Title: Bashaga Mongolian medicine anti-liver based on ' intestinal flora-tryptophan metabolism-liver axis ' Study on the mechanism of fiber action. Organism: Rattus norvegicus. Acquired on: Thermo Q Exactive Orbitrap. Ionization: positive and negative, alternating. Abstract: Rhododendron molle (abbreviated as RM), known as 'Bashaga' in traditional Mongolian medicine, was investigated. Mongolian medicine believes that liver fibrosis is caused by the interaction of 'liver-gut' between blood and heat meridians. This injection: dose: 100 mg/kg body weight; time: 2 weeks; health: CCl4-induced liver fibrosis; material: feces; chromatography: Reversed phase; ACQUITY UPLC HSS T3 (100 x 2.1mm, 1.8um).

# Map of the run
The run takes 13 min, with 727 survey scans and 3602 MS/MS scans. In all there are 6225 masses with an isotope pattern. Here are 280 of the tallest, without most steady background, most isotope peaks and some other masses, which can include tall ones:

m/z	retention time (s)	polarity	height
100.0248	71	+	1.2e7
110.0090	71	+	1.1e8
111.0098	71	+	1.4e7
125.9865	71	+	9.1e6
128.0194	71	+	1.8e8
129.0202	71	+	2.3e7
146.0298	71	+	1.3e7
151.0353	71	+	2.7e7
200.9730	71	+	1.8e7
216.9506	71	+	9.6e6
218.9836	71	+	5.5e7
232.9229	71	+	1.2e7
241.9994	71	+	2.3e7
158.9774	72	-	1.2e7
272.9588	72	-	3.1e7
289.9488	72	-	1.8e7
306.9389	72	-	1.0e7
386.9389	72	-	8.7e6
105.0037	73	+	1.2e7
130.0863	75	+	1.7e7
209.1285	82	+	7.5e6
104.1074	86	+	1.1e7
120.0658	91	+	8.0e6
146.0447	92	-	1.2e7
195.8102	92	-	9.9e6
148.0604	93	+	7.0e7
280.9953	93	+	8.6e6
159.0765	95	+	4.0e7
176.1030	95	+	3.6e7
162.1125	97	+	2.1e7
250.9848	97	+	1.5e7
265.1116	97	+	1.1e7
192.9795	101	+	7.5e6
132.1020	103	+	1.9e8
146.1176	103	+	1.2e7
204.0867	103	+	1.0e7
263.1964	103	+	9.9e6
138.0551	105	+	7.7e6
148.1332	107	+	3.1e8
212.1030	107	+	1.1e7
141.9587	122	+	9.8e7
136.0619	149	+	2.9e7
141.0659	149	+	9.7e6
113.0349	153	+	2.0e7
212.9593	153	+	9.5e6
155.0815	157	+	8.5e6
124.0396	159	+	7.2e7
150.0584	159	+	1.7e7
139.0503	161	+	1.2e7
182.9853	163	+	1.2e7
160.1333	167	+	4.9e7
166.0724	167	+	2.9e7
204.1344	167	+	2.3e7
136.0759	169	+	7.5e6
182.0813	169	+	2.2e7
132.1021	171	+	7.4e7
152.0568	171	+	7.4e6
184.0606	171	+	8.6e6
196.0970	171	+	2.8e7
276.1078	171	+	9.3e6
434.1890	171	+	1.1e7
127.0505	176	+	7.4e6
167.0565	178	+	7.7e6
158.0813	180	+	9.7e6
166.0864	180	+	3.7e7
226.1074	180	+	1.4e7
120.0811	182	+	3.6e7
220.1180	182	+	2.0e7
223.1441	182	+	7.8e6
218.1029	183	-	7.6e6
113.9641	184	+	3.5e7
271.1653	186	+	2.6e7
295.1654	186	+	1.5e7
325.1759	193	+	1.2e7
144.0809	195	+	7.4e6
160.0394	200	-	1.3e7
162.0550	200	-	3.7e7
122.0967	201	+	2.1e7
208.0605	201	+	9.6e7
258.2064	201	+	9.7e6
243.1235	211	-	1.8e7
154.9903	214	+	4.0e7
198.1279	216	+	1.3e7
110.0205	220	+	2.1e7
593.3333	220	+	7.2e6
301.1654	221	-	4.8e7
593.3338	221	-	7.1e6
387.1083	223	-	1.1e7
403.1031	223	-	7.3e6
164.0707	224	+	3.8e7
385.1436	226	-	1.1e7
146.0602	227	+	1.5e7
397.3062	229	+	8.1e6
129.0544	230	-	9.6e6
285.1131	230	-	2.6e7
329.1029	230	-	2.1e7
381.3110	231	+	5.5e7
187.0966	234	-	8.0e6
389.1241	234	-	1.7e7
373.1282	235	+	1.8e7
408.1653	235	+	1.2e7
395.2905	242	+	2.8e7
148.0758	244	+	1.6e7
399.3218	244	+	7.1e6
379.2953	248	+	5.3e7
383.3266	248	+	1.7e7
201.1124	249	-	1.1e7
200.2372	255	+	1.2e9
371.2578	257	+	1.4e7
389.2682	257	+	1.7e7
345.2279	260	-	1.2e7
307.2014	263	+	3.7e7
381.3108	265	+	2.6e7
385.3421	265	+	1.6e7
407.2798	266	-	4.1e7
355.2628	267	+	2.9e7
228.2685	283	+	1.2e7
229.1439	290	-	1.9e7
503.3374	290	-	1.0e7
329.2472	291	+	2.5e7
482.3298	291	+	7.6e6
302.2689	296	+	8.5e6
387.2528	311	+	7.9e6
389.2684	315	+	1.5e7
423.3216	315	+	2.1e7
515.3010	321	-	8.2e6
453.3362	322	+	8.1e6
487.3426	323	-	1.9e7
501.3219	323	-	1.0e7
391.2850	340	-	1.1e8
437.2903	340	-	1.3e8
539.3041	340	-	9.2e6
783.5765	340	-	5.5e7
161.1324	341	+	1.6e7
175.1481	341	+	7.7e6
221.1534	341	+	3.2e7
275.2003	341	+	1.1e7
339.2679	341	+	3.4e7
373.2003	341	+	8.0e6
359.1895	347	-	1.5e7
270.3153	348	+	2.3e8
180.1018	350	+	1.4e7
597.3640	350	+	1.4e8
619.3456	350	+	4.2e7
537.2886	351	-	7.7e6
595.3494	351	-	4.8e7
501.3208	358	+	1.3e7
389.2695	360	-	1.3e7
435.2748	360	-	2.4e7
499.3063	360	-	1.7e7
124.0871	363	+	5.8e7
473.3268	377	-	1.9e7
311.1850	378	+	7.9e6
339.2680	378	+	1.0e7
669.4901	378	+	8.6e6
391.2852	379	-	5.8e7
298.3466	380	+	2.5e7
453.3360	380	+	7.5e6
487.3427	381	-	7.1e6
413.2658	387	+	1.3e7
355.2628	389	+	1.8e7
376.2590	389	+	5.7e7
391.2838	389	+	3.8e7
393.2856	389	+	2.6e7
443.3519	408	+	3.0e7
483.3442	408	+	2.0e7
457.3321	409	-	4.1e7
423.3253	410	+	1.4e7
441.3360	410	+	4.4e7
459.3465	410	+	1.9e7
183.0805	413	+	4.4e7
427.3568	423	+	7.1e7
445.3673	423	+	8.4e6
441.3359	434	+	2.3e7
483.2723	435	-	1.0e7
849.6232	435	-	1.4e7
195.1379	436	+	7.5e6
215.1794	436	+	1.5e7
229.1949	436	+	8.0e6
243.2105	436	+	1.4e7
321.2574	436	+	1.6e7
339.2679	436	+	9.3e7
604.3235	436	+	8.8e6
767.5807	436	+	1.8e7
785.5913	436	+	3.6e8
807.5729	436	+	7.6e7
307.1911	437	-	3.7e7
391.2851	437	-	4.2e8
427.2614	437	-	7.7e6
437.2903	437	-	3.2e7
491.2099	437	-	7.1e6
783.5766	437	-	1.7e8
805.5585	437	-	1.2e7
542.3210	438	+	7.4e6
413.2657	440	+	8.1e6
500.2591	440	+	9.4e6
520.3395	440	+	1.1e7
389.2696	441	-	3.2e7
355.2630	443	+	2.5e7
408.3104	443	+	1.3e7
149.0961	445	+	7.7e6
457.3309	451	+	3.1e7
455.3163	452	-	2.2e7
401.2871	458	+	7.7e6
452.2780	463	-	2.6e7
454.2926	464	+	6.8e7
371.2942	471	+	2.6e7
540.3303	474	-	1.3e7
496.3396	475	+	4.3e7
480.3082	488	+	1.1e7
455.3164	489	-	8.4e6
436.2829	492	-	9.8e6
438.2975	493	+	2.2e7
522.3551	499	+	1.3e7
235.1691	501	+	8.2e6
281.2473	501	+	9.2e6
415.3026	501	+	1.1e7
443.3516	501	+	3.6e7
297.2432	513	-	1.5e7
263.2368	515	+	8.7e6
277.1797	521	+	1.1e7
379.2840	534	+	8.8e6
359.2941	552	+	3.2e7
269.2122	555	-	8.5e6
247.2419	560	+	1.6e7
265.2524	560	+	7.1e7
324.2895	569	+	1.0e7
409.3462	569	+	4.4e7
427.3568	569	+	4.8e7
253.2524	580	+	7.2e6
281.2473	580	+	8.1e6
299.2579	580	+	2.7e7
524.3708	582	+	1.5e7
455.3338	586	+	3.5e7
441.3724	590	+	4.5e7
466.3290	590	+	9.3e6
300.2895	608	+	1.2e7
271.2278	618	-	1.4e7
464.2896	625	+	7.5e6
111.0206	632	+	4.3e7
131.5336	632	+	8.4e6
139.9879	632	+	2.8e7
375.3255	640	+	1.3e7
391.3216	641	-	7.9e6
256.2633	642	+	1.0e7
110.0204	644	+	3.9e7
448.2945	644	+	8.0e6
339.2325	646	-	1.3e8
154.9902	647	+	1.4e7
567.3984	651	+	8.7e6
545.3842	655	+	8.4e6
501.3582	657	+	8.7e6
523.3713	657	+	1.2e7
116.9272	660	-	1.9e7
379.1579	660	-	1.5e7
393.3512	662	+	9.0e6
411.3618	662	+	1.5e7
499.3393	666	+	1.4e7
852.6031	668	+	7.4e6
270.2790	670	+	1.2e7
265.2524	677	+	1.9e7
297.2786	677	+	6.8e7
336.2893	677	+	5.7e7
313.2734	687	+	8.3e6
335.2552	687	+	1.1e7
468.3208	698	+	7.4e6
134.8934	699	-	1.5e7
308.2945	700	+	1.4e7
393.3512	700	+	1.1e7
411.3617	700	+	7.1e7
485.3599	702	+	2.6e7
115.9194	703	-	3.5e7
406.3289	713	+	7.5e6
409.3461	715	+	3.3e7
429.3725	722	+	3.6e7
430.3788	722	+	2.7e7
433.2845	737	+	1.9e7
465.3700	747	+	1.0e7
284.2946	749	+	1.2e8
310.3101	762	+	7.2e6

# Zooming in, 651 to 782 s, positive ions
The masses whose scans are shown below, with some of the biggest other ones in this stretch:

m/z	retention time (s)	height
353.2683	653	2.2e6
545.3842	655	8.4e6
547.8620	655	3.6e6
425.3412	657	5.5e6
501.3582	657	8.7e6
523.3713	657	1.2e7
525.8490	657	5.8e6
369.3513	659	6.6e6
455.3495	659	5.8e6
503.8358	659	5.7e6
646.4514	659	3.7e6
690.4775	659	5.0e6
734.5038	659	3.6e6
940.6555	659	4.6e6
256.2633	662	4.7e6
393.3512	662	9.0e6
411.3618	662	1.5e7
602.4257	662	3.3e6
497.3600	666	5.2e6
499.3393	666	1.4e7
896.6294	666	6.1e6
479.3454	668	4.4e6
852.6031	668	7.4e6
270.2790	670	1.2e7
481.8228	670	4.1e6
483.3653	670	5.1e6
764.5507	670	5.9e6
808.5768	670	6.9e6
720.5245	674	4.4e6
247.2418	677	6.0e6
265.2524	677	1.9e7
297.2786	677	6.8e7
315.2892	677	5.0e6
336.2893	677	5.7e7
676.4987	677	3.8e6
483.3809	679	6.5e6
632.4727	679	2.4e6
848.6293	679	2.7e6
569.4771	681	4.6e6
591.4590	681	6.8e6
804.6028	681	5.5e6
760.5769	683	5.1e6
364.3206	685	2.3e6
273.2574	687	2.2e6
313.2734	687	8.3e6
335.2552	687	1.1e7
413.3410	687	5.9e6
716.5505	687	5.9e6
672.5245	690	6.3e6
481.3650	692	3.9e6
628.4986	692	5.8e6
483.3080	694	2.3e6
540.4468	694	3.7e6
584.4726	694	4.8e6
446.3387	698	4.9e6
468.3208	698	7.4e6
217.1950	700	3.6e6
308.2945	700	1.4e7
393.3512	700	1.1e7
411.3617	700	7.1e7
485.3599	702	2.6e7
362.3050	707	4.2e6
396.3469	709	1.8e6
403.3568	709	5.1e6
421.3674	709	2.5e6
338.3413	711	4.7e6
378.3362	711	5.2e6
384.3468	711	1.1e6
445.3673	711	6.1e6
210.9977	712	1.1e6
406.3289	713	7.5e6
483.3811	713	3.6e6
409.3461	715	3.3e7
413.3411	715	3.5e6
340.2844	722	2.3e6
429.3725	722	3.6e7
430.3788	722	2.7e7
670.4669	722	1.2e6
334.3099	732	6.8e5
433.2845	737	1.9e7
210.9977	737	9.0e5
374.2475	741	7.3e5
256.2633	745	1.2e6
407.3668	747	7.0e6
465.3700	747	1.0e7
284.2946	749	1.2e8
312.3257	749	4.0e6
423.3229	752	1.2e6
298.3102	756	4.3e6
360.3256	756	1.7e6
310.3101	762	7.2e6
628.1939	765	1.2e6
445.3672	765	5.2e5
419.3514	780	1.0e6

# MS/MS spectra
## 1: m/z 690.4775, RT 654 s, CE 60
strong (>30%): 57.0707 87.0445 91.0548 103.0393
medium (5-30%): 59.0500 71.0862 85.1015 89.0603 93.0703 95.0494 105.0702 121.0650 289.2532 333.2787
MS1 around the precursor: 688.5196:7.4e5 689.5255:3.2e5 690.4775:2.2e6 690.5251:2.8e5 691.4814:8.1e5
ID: C36H68NO11+; most likely C36H64O11 as [M+NH4]+. No structure assigned. Likely class: Phenol ethers.
Assigned peaks: 57.0707 C4H9+ | 59.0500 C3H7O+ | 71.0862 C5H11+ | 85.1015 C6H13+ | 87.0445 C4H7O2+ | 89.0603 C4H9O2+ | 91.0548 C7H7+ | 93.0703 C7H9+ | 95.0494 C6H7O+ | 103.0393 C4H7O3+ | 105.0702 C8H9+ | 121.0650 C8H9O+ | 289.2532 C20H33O+
Chance of each structure for C36H64O11 [M+NH4]+: CCCCCCCCCCCCc1ccc(OCCOCCOCCOCCOCCOCCOCCOCCOCC(=O)O)cc1 (in silico) (0.22) | other (0.78)

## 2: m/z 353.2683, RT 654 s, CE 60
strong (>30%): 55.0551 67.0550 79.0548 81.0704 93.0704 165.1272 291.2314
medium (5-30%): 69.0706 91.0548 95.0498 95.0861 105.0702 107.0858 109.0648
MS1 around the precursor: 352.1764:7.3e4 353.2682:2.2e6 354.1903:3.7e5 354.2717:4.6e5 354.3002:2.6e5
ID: C21H37O4+; most likely C21H36O4 as [M+H]+. No structure assigned. Likely class: Fatty Acyls.
Assigned peaks: 55.0551 C4H7+ | 67.0550 C5H7+ | 69.0706 C5H9+ | 79.0548 C6H7+ | 81.0704 C6H9+ | 91.0548 C7H7+ | 93.0704 C7H9+ | 95.0498 C6H7O+ | 95.0861 C7H11+ | 105.0702 C8H9+ | 107.0858 C8H11+ | 109.0648 C7H9O+ | 165.1272 C11H17O+ (C10H20O3 lost)
Chance of each structure for C21H36O4 [M+H]+: CCCCCc1cc(C)c(CCCCCCCCC(=O)OCCO)o1 (in silico) (0.10) | CCCCc1oc(CCCCCCCCC(=O)OCCO)c(C)c1C (in silico) (0.03) | other (0.87)

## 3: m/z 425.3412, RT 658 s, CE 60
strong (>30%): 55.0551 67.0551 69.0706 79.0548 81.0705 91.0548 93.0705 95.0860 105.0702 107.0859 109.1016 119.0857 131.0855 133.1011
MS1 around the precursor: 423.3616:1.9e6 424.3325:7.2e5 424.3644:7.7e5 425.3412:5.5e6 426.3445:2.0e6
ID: Small ions: 119.0857 C9H11+, 109.1016 C8H13+, 107.0859 C8H11+, 105.0702 C8H9+, 95.0860 C7H11+, 93.0705 C7H9+, 91.0548 C7H7+, 81.0705 C6H9+, 79.0548 C6H7+, 69.0706 C5H9+. Formula: undetermined. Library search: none.

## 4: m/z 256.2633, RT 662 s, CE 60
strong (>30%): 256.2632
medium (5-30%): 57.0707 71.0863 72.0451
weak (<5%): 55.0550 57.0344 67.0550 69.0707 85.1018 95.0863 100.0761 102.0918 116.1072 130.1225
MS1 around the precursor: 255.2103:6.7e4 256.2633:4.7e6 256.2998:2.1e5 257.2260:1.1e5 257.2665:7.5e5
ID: C16H34NO+; most likely C16H33NO as [M+H]+. No structure assigned. Likely class: Fatty Acyls.
Assigned peaks: 55.0550 C4H7+ | 57.0344 C3H5O+ (C13H29N lost) | 57.0707 C4H9+ (C12H25NO lost) | 67.0550 C5H7+ | 69.0707 C5H9+ (C11H25NO lost) | 71.0863 C5H11+ (C11H23NO lost) | 72.0451 C3H6NO+ (C13H28 lost) | 85.1018 C6H13+ (C10H21NO lost) | 95.0863 C7H11+ | 100.0761 C5H10NO+ (C11H24 lost) | 102.0918 C5H12NO+ (C11H22 lost) | 116.1072 C6H14NO+ (C10H20 lost) | 130.1225 C7H16NO+ (C9H18 lost) | 256.2632 precursor

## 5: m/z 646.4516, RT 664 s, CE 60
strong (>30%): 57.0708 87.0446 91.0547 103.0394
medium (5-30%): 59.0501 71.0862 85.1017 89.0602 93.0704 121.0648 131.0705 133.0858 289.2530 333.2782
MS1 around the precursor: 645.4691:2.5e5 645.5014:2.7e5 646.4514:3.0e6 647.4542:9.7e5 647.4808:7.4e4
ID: C34H64NO10+; most likely C34H60O10 as [M+NH4]+. No structure assigned.
Assigned peaks: 57.0708 C4H9+ | 59.0501 C3H7O+ | 71.0862 C5H11+ | 85.1017 C6H13+ | 87.0446 C4H7O2+ | 91.0547 C7H7+ | 93.0704 C7H9+ | 103.0394 C4H7O3+ | 121.0648 C8H9O+ | 131.0705 C6H11O3+ | 289.2530 C20H33O+
Chance of each structure for C34H60O10 [M+NH4]+: CCCCCCCCCCCCc1ccc(OCCOCCOCCOCCOCCOCCOCCOCC(=O)O)cc1 (in silico) (0.20) | other (0.80)

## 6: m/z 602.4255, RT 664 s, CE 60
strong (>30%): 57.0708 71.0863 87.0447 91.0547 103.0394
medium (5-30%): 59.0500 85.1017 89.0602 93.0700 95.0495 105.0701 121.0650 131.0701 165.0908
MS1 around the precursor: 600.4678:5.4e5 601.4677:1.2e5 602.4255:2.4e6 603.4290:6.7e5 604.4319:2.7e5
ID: C32H60NO9+; most likely C32H56O9 as [M+NH4]+. No structure assigned. Likely class: Phenol ethers.
Assigned peaks: 57.0708 C4H9+ | 59.0500 C3H7O+ | 71.0863 C5H11+ | 85.1017 C6H13+ | 87.0447 C4H7O2+ | 91.0547 C7H7+ | 93.0700 C7H9+ | 95.0495 C6H7O+ | 103.0394 C4H7O3+ | 105.0701 C8H9+ | 121.0650 C8H9O+ | 131.0701 C6H11O3+ | 165.0908 C10H13O2+
Chance of each structure for C32H56O9 [M+NH4]+: CCCCCCCCCCCCc1ccc(OCCOCCOCCOCCOCCOCCOCC(=O)O)cc1 (in silico) (0.19) | CCCCCCCCCCc1ccc(OCCOCCOCCOCCOCCOCCOCCC(=O)OC)cc1 (in silico) (0.03) | other (0.78)

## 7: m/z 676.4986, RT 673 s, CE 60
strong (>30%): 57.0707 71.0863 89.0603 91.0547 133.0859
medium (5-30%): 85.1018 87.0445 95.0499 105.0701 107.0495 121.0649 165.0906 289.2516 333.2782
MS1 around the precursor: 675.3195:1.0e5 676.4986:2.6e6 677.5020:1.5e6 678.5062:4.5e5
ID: C36H70NO10+; most likely C36H66O10 as [M+NH4]+. No structure assigned. Likely class: Phenol ethers.
Assigned peaks: 57.0707 C4H9+ | 71.0863 C5H11+ | 85.1018 C6H13+ | 87.0445 C4H7O2+ | 91.0547 C7H7+ | 95.0499 C6H7O+ | 105.0701 C8H9+ | 107.0495 C7H7O+ | 121.0649 C8H9O+
Chance of each structure for C36H66O10 [M+NH4]+: CCCCCCCCCCCCc1ccc(OCCOCCOCCOCCOCCOCCOCCOCCOCCO)cc1 (0.47) | CCCCCCCCCCc1ccc(OCCCCOCCOCCOCCOCCOCCOCCOCCOCCO)cc1 (in silico) (0.03) | other (0.50)

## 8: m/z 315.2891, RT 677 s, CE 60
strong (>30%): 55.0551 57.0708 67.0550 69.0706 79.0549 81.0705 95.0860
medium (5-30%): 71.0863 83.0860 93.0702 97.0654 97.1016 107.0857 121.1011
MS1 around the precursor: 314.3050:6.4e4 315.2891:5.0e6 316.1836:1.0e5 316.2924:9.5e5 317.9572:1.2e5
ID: C19H39O3+; most likely C19H38O3 as [M+H]+. No structure assigned. Likely class: Fatty Acyls.
Assigned peaks: 55.0551 C4H7+ | 57.0708 C4H9+ | 67.0550 C5H7+ | 69.0706 C5H9+ | 71.0863 C5H11+ | 79.0549 C6H7+ | 81.0705 C6H9+ | 83.0860 C6H11+ | 93.0702 C7H9+ | 95.0860 C7H11+ | 97.0654 C6H9O+ | 97.1016 C7H13+ | 107.0857 C8H11+ | 121.1011 C9H13+
Chance of each structure for C19H38O3 [M+H]+: methyl (9R)-9-hydroxyoctadecanoate, CCCCCCCCCC(O)CCCCCCCC(=O)OC (0.05) | methyl 11-hydroxyoctadecanoate, CCCCCCCC(O)CCCCCCCCCC(=O)OC (0.04) | methyl 10-hydroxyoctadecanoate, CCCCCCCCC(O)CCCCCCCCC(=O)OC (0.04) | methyl 8-hydroxyoctadecanoate, CCCCCCCCCCC(O)CCCCCCC(=O)OC (0.04) | other (0.83)

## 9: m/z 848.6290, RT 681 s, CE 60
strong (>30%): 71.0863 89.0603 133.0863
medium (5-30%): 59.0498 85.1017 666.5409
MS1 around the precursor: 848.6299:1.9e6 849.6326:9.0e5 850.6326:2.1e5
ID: C42H90NO15+; most likely C42H86O15 as [M+NH4]+. No structure assigned. Likely class: Organooxygen compounds.
Assigned peaks: 59.0498 C3H7O+ | 71.0863 C5H11+ | 85.1017 C6H13+ | 89.0603 C4H9O2+ | 133.0863 C6H13O3+

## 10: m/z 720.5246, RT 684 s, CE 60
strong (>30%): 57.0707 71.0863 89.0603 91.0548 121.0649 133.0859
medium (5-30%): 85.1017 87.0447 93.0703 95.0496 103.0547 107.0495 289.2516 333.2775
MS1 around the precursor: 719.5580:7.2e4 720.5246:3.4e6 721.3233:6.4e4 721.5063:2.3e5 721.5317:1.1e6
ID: C38H74NO11+; most likely C38H70O11 as [M+NH4]+. No structure assigned.
Assigned peaks: 57.0707 C4H9+ | 71.0863 C5H11+ | 85.1017 C6H13+ | 87.0447 C4H7O2+ | 91.0548 C7H7+ | 93.0703 C7H9+ | 95.0496 C6H7O+ | 103.0547 C8H7+ | 107.0495 C7H7O+ | 121.0649 C8H9O+
Chance of each structure for C38H70O11 [M+NH4]+: CCCCCCCCCCCCc1ccc(OCCOCCOCCOCCOCCOCCOCCOCCOCCOCCO)cc1 (in silico) (0.17) | other (0.83)

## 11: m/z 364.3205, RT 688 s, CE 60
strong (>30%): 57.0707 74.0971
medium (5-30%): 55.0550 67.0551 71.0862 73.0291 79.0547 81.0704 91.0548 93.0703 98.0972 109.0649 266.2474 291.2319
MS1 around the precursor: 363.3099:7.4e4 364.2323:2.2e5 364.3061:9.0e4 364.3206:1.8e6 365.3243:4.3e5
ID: A weak lead: FA 19:3;O amide of isobutylamine, C23H41NO2, [M+H]+.
Assigned peaks: 55.0550 C4H7+ | 57.0707 C4H9+ | 67.0551 C5H7+ | 71.0862 C5H11+ | 73.0291 C3H5O2+ | 74.0971 C4H12N+ | 79.0547 C6H7+ | 81.0704 C6H9+ | 91.0548 C7H7+ | 93.0703 C7H9+ | 98.0972 C6H12N+ | 109.0649 C7H9O+

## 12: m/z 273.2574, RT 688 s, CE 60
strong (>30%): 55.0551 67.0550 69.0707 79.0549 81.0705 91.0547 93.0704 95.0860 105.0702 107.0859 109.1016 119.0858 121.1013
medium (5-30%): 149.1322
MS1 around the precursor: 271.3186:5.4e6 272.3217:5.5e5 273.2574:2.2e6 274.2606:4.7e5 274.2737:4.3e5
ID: The ion is C20H33+.
Assigned peaks: 55.0551 C4H7+ | 67.0550 C5H7+ | 69.0707 C5H9+ | 79.0549 C6H7+ (C14H26 lost) | 81.0705 C6H9+ (C14H24 lost) | 91.0547 C7H7+ (C13H26 lost) | 93.0704 C7H9+ (C13H24 lost) | 95.0860 C7H11+ (C13H22 lost) | 105.0702 C8H9+ (C12H24 lost) | 107.0859 C8H11+ (C12H22 lost) | 109.1016 C8H13+ (C12H20 lost) | 119.0858 C9H11+ (C11H22 lost) | 121.1013 C9H13+ (C11H20 lost) | 149.1322 C11H17+ (C9H16 lost)

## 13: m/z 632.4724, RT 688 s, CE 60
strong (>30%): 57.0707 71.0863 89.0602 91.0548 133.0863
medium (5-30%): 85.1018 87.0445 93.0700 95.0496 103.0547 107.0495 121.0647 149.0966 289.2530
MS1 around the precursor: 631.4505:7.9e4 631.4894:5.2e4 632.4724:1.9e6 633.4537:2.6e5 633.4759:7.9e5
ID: C34H66NO9+; most likely C34H62O9 as [M+NH4]+. No structure assigned. Likely class: Phenol ethers.
Assigned peaks: 57.0707 C4H9+ | 71.0863 C5H11+ | 85.1018 C6H13+ | 87.0445 C4H7O2+ | 91.0548 C7H7+ | 93.0700 C7H9+ | 95.0496 C6H7O+ | 103.0547 C8H7+ | 107.0495 C7H7O+ | 121.0647 C8H9O+ | 149.0966 C10H13O+ | 289.2530 C20H33O+
Chance of each structure for C34H62O9 [M+NH4]+: CCCCCCCCCCCCc1ccc(OCCOCCOCCOCCOCCOCCOCCOCCO)cc1 (in silico) (0.15) | CCCCCCCCCCc1ccc(OCCCCOCCOCCOCCOCCOCCOCCOCCO)cc1 (in silico) (0.03) | other (0.82)

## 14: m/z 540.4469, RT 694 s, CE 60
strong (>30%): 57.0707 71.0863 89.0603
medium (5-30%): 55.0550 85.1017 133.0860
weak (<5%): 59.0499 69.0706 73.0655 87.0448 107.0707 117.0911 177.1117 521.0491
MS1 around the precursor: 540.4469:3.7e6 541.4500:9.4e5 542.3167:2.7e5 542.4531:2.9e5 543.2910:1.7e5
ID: C28H62NO8+; most likely C28H58O8 as [M+NH4]+. No structure assigned. Likely class: Organooxygen compounds.
Assigned peaks: 55.0550 C4H7+ | 57.0707 C4H9+ | 71.0863 C5H11+ | 73.0655 C4H9O+ | 85.1017 C6H13+ | 87.0448 C4H7O2+
Chance of each structure for C28H58O8 [M+NH4]+: CCCCCCCCCCCCCCOCCOCCOCCOCCOCCOCCOCCO (0.48) | other (0.52)

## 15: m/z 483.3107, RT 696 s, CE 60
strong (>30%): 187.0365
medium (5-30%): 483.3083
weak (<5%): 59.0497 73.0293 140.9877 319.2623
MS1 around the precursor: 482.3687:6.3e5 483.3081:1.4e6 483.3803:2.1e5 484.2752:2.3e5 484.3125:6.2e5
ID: Formula: undetermined. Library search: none.

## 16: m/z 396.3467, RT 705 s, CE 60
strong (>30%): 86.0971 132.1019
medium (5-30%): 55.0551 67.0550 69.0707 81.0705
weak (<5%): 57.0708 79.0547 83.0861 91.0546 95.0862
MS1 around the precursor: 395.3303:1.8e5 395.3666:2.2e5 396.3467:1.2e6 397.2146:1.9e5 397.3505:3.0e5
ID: C24H46NO3+; most likely C24H45NO3 as [M+H]+. No structure assigned. Likely class: Carboxylic acids and derivatives.
Assigned peaks: 55.0551 C4H7+ | 67.0550 C5H7+ | 69.0707 C5H9+ | 81.0705 C6H9+ | 86.0971 C5H12N+ | 132.1019 C6H14NO2+

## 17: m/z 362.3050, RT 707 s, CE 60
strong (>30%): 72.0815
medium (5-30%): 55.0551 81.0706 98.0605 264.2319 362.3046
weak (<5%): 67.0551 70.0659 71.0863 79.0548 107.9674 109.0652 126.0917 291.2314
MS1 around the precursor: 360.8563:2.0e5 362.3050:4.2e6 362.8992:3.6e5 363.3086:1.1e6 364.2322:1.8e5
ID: The ion is C23H40NO2+. Likely class: Pyrrolidines.
Assigned peaks: 55.0551 C4H7+ | 70.0659 C4H8N+ | 72.0815 C4H10N+ | 81.0706 C6H9+ | 98.0605 C5H8NO+ | 362.3046 precursor

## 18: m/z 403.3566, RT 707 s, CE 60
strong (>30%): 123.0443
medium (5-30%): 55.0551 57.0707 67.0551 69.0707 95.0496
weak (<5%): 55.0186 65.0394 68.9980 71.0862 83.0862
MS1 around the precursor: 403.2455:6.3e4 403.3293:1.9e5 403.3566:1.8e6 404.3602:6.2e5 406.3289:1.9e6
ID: The ion is C27H47O2+.
Assigned peaks: 55.0551 C4H7+ | 57.0707 C4H9+ | 67.0551 C5H7+ | 69.0707 C5H9+ | 71.0862 C5H11+ | 95.0496 C6H7O+ | 123.0443 C7H7O2+
Chance of each structure for C27H46O2 [M+H]+: 2-henicos-1-enylbenzene-1,3-diol, CCCCCCCCCCCCCCCCCCCC=Cc1c(O)cccc1O (0.14) | CCCCCCCCCCCCCCCCCCCCCC1=CC(=O)C=CC1=O (in silico) (0.05) | other (0.81)

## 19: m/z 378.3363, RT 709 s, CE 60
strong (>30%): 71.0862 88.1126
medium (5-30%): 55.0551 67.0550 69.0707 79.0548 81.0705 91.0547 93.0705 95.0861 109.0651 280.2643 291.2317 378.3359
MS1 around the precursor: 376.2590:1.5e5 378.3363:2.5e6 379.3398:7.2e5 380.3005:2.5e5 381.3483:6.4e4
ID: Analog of *NCCCCC with * = one 20:3 acyl chain; mass difference +1.9793, +O -CH2. So [M+H]+ of C24H43NO2. The link is tentative.
Assigned peaks: 55.0551 C4H7+ | 67.0550 C5H7+ | 69.0707 C5H9+ | 71.0862 C5H11+ | 79.0548 C6H7+ | 81.0705 C6H9+ | 88.1126 C5H14N+ | 91.0547 C7H7+ | 93.0705 C7H9+ | 95.0861 C7H11+ | 109.0651 C7H9O+ | 378.3359 precursor

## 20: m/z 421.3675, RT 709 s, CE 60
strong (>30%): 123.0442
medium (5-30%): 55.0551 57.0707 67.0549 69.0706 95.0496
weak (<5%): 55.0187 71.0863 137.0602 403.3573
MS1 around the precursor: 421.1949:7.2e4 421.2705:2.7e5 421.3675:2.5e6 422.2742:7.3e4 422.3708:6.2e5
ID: C27H49O3+; most likely C27H48O3 as [M+H]+. No structure assigned.
Assigned peaks: 55.0551 C4H7+ | 57.0707 C4H9+ | 67.0549 C5H7+ | 69.0706 C5H9+ | 95.0496 C6H7O+ | 123.0442 C7H7O2+
Chance of each structure for C27H48O3 [M+H]+: 5-(2-hydroxyhenicosyl)benzene-1,3-diol, CCCCCCCCCCCCCCCCCCCC(O)Cc1cc(O)cc(O)c1 (in silico) (0.14) | (2,4-didecoxyphenyl)methanol, CCCCCCCCCCOc1ccc(CO)c(OCCCCCCCCCC)c1 (0.04) | CCCCCCC(O)CCCCCCCCCCCCCCc1cc(O)cc(O)c1 (in silico) (0.03) | other (0.79)

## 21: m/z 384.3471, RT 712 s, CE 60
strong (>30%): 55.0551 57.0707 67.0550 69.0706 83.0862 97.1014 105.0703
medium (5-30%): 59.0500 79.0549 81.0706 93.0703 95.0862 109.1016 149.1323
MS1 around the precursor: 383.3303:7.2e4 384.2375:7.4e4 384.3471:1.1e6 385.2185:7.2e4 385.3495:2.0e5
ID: The ion is C23H46NO3+.
Assigned peaks: 55.0551 C4H7+ | 57.0707 C4H9+ | 59.0500 C3H7O+ | 67.0550 C5H7+ | 69.0706 C5H9+ | 79.0549 C6H7+ | 81.0706 C6H9+ | 83.0862 C6H11+ | 93.0703 C7H9+ | 95.0862 C7H11+ | 97.1014 C7H13+ | 105.0703 C8H9+ | 109.1016 C8H13+ | 149.1323 C11H17+

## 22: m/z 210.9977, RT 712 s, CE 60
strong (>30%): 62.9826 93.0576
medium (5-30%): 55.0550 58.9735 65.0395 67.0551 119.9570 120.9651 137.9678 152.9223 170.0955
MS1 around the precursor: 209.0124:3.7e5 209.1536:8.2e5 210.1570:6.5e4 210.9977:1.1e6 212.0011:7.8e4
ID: Likely inorganic or metal-containing ion.

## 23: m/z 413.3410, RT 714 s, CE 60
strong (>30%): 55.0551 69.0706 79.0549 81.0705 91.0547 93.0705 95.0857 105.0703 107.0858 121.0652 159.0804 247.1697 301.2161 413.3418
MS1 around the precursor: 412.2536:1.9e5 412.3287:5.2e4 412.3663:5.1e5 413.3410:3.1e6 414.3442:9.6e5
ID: The ion is C28H45O2+.
Assigned peaks: 55.0551 C4H7+ | 69.0706 C5H9+ | 79.0549 C6H7+ | 81.0705 C6H9+ | 91.0547 C7H7+ | 93.0705 C7H9+ | 95.0857 C7H11+ | 105.0703 C8H9+ | 107.0858 C8H11+ | 121.0652 C8H9O+ | 159.0804 C11H11O+ | 247.1697 C16H23O2+ (C12H22 lost) | 413.3418 precursor

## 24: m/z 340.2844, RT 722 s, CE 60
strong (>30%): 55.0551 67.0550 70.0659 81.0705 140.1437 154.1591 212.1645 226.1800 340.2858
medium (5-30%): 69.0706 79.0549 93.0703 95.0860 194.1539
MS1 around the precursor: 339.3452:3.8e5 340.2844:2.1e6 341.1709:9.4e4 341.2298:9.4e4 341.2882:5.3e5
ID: The ion is C20H38NO3+.
Assigned peaks: 55.0551 C4H7+ | 67.0550 C5H7+ | 69.0706 C5H9+ | 70.0659 C4H8N+ | 79.0549 C6H7+ | 81.0705 C6H9+ | 93.0703 C7H9+ | 95.0860 C7H11+ | 140.1437 C9H18N+ | 154.1591 C10H20N+ (C10H18O3 lost) | 194.1539 C12H20NO+ (C8H18O2 lost) | 212.1645 C12H22NO2+ (C8H16O lost) | 340.2858 precursor

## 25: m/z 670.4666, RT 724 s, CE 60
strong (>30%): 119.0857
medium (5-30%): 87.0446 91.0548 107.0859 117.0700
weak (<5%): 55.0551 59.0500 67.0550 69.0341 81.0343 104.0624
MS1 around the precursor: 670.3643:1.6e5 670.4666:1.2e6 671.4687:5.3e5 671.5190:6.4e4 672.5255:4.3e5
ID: Tentative formulas, best first: C40H64NO7+ 0.72. Top candidate: [M+H]+ of C40H63NO7. Assuming C40H64NO7+: fragments: 119.0857 C9H11+, 117.0700 C9H9+, 107.0859 C8H11+, 91.0548 C7H7+, 87.0446 C4H7O2+. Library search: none.

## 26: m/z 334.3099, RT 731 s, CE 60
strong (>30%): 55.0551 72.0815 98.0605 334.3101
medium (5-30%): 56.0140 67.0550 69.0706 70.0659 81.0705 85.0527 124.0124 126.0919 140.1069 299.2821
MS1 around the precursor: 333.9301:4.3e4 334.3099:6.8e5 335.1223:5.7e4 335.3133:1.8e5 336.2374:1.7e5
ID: The ion is C22H40NO+. Likely class: Pyrrolidines.
Assigned peaks: 55.0551 C4H7+ | 56.0140 C2H2NO+ | 67.0550 C5H7+ | 69.0706 C5H9+ | 70.0659 C4H8N+ | 72.0815 C4H10N+ | 81.0705 C6H9+ | 98.0605 C5H8NO+ | 126.0919 C7H12NO+ | 140.1069 C8H14NO+ (C14H26 lost) | 334.3101 precursor

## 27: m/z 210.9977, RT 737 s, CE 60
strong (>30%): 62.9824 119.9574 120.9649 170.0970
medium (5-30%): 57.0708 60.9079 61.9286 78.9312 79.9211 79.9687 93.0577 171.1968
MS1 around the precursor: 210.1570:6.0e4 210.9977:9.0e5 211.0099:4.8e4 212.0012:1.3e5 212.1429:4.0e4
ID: Likely inorganic or metal-containing ion.

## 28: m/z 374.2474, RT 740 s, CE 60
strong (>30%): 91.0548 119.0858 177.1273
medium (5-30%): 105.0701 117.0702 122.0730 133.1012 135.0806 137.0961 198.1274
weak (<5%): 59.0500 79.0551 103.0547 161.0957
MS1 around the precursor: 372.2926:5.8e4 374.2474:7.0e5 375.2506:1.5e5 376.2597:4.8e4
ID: The ion is C26H32NO+.
Assigned peaks: 91.0548 C7H7+ | 105.0701 C8H9+ | 117.0702 C9H9+ | 119.0858 C9H11+ | 133.1012 C10H13+ | 135.0806 C9H11O+ | 137.0961 C9H13O+ | 177.1273 C12H17O+ (C14H15N lost)

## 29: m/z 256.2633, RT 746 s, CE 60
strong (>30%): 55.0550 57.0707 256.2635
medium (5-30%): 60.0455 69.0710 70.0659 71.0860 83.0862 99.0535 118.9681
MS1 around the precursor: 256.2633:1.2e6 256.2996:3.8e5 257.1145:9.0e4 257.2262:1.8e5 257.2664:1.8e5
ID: The ion is C16H34NO+.
Assigned peaks: 55.0550 C4H7+ | 57.0707 C4H9+ (C12H25NO lost) | 60.0455 C2H6NO+ (C14H28 lost) | 69.0710 C5H9+ (C11H25NO lost) | 70.0659 C4H8N+ (C12H26O lost) | 71.0860 C5H11+ (C11H23NO lost) | 83.0862 C6H11+ (C10H23NO lost) | 256.2635 precursor

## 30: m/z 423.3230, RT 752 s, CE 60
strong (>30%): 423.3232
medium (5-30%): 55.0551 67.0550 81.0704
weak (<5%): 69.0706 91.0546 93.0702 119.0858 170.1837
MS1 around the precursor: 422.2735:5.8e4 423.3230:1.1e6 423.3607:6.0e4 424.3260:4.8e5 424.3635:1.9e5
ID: [M+Na]+ of C27H44O2; a weak lead is Colestolone, CC(C)CCCC(C)C1CC(=O)C2=C3CCC4CC(O)CCC4(C)C3CCC21C or something close to it.
Assigned peaks: 55.0551 C4H7+ | 67.0550 C5H7+ | 69.0706 C5H9+ | 81.0704 C6H9+ | 91.0546 C7H7+ | 93.0702 C7H9+ | 119.0858 C9H11+ | 423.3232 precursor
Chance of each structure for C27H44O2 [M+Na]+: Colestolone, CC(C)CCCC(C)C1CC(=O)C2=C3CCC4CC(O)CCC4(C)C3CCC21C (0.48) | other (0.52)

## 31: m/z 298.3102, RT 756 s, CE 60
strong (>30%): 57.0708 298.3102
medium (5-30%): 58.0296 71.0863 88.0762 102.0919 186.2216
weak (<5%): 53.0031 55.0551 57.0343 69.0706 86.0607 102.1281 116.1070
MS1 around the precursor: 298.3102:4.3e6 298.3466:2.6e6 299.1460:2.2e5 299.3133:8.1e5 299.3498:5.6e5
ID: C19H40NO+; most likely C19H39NO as [M+H]+. No structure assigned. Likely class: Fatty Acyls.
Assigned peaks: 55.0551 C4H7+ | 57.0708 C4H9+ | 58.0296 C2H4NO+ | 69.0706 C5H9+ | 71.0863 C5H11+ | 86.0607 C4H8NO+ | 88.0762 C4H10NO+ | 102.0919 C5H12NO+ (C14H28 lost) | 102.1281 C6H16N+ (C13H24O lost) | 116.1070 C6H14NO+ (C13H26 lost) | 186.2216 C12H28N+ (C7H12O lost) | 298.3102 precursor
Chance of each structure for C19H39NO [M+H]+: N-methyloctadecanamide, CCCCCCCCCCCCCCCCCC(=O)NC (0.14) | other (0.86)

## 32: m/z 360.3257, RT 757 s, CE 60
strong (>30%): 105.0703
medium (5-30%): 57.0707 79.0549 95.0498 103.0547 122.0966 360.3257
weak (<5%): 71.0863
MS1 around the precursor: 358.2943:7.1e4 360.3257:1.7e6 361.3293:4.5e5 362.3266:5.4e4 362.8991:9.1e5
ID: C24H42NO+; most likely C24H41NO as [M+H]+. No structure assigned. Likely class: Fatty Acyls.
Assigned peaks: 57.0707 C4H9+ | 79.0549 C6H7+ | 95.0498 C6H7O+ | 103.0547 C8H7+ | 105.0703 C8H9+ | 122.0966 C8H12N+ | 360.3257 precursor

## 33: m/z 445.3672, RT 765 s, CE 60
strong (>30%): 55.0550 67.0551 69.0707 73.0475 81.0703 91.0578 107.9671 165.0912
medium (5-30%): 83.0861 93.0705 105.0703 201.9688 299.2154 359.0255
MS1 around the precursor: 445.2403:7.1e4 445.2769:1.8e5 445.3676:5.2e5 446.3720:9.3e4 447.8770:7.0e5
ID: Best ion formula, uncertain: C29H49O3+. Some main peaks are unassigned, so the spectrum may be mixed.

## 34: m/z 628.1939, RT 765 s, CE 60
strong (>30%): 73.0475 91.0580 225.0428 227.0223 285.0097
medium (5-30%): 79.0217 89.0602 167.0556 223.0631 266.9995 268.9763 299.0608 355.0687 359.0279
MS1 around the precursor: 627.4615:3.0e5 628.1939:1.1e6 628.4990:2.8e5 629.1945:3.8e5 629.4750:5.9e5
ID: Likely siloxane background ion.

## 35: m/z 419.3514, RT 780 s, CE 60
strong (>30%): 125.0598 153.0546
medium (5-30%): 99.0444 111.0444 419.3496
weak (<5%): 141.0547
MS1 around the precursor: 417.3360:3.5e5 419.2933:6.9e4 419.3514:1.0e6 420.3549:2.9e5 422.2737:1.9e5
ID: C27H47O3+; most likely C27H46O3 as [M+H]+. No structure assigned.
Assigned peaks: 99.0444 C5H7O2+ | 111.0444 C6H7O2+ | 125.0598 C7H9O2+ | 153.0546 C8H9O3+ | 419.3496 precursor
Chance of each structure for C27H46O3 [M+H]+: CCCCCCCCCCCCCCCCCCCCC1=CC(=O)C=C(OC)C1=O (in silico) (0.08) | COc1c(O)cc(O)cc1CCC(C)CCCC(C)CCCC(C)CCC=C(C)C (0.04) | other (0.88)

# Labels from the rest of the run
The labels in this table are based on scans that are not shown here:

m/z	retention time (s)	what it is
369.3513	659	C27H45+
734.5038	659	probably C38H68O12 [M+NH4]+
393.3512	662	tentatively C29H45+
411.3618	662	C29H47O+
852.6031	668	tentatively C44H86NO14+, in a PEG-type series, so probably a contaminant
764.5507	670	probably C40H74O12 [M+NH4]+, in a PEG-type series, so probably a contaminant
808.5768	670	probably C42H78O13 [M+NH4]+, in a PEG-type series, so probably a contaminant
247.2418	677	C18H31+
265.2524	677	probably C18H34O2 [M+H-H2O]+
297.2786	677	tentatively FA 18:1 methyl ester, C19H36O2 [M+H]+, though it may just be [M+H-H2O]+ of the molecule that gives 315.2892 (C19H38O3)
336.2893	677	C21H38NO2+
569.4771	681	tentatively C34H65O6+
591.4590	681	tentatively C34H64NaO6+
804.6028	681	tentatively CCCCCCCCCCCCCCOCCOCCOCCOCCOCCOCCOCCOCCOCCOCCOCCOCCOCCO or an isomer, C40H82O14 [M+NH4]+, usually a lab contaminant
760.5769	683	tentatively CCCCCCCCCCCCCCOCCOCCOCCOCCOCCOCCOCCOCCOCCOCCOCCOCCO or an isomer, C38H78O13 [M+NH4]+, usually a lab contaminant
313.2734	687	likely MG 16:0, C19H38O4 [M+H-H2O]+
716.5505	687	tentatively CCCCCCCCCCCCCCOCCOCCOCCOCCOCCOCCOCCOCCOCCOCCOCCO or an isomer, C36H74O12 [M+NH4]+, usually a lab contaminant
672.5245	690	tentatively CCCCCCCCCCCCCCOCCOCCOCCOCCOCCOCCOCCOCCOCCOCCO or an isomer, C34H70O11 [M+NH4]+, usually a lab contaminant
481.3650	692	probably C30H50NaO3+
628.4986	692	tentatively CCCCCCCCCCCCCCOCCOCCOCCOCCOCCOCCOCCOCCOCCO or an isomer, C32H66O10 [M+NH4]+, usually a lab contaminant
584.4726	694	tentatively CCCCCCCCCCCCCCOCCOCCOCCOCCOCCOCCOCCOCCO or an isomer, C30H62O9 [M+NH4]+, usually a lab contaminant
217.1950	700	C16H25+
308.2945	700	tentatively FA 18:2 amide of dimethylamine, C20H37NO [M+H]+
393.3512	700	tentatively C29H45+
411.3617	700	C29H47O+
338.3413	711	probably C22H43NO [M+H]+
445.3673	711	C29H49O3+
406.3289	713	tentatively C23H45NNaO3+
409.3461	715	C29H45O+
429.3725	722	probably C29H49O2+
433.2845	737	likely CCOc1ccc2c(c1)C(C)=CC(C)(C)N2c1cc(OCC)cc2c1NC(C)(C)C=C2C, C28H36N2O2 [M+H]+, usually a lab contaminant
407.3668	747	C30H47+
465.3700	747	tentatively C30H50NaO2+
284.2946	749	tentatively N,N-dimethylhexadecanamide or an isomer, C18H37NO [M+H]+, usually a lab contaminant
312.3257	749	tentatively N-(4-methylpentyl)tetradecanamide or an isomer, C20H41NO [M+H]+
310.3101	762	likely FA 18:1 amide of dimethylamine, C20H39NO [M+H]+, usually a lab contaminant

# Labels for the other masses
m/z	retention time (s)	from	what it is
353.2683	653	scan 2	probably C21H36O4 [M+H]+
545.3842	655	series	likely a PEG-type polymer or detergent, in a series with steps of C2H4O
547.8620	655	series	likely a PEG-type polymer or detergent, in a series with steps of C2H4O
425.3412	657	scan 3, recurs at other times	no label (perhaps background, or a peak's tail)
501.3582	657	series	likely a PEG-type polymer or detergent, in a series with steps of C2H4O
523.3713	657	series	likely a PEG-type polymer or detergent, in a series with steps of C2H4O
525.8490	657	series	likely a PEG-type polymer or detergent, in a series with steps of C2H4O
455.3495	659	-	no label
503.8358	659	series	likely a PEG-type polymer or detergent, in a series with steps of C2H4O
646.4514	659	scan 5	probably C34H60O10 [M+NH4]+
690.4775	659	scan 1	probably C36H64O11 [M+NH4]+
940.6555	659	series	likely a PEG-type polymer or detergent, in a series with steps of C2H4O
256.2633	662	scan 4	probably C16H33NO [M+H]+
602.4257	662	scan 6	probably C32H56O9 [M+NH4]+
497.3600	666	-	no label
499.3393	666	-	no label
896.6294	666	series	likely a PEG-type polymer or detergent, in a series with steps of C2H4O
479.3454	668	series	likely a PEG-type polymer or detergent, in a series with steps of C2H4O
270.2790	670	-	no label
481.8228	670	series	likely a PEG-type polymer or detergent, in a series with steps of C2H4O
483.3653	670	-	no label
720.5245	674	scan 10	probably C38H70O11 [M+NH4]+, in a PEG-type series, so probably a contaminant
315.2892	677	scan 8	probably C19H38O3 [M+H]+
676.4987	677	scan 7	probably C36H66O10 [M+NH4]+, in a PEG-type series, so probably a contaminant
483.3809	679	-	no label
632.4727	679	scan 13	probably C34H62O9 [M+NH4]+, in a PEG-type series, so probably a contaminant
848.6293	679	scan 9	probably C42H86O15 [M+NH4]+, in a PEG-type series, so probably a contaminant
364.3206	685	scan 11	tentatively FA 19:3;O amide of isobutylamine, C23H41NO2 [M+H]+
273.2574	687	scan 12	C20H33+
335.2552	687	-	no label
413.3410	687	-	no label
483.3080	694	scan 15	no label
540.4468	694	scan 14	probably C28H58O8 [M+NH4]+, in a PEG-type series, so probably a contaminant
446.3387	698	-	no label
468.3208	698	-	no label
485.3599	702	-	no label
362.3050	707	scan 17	C23H40NO2+
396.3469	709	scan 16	probably C24H45NO3 [M+H]+
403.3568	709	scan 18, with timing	probably [M+H-H2O]+ of the molecule that gives 421.3674 (C27H48O3)
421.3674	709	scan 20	probably C27H48O3 [M+H]+
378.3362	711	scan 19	probably C24H43NO2 [M+H]+
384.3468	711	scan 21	C23H46NO3+
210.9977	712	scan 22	probably an inorganic or metal-containing ion
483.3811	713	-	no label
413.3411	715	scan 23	C28H45O2+
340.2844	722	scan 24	C20H38NO3+
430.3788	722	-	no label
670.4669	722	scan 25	no label
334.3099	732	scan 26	C22H40NO+
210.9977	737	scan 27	probably an inorganic or metal-containing ion
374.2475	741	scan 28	C26H32NO+
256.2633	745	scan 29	C16H34NO+
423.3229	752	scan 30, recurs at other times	tentatively Colestolone or an isomer, C27H44O2 [M+Na]+ (perhaps background, or a peak's tail)
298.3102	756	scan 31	probably C19H39NO [M+H]+
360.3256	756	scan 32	probably C24H41NO [M+H]+
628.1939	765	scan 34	probably a siloxane background ion
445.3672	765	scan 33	tentatively C29H49O3+ (the spectrum may be mixed)
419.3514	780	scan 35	probably C27H46O3 [M+H]+

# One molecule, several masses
- At 709 s, 2 masses probably come from one molecule, C27H48O3: 421.3674 [M+H]+ and 403.3568 [M+H-H2O]+.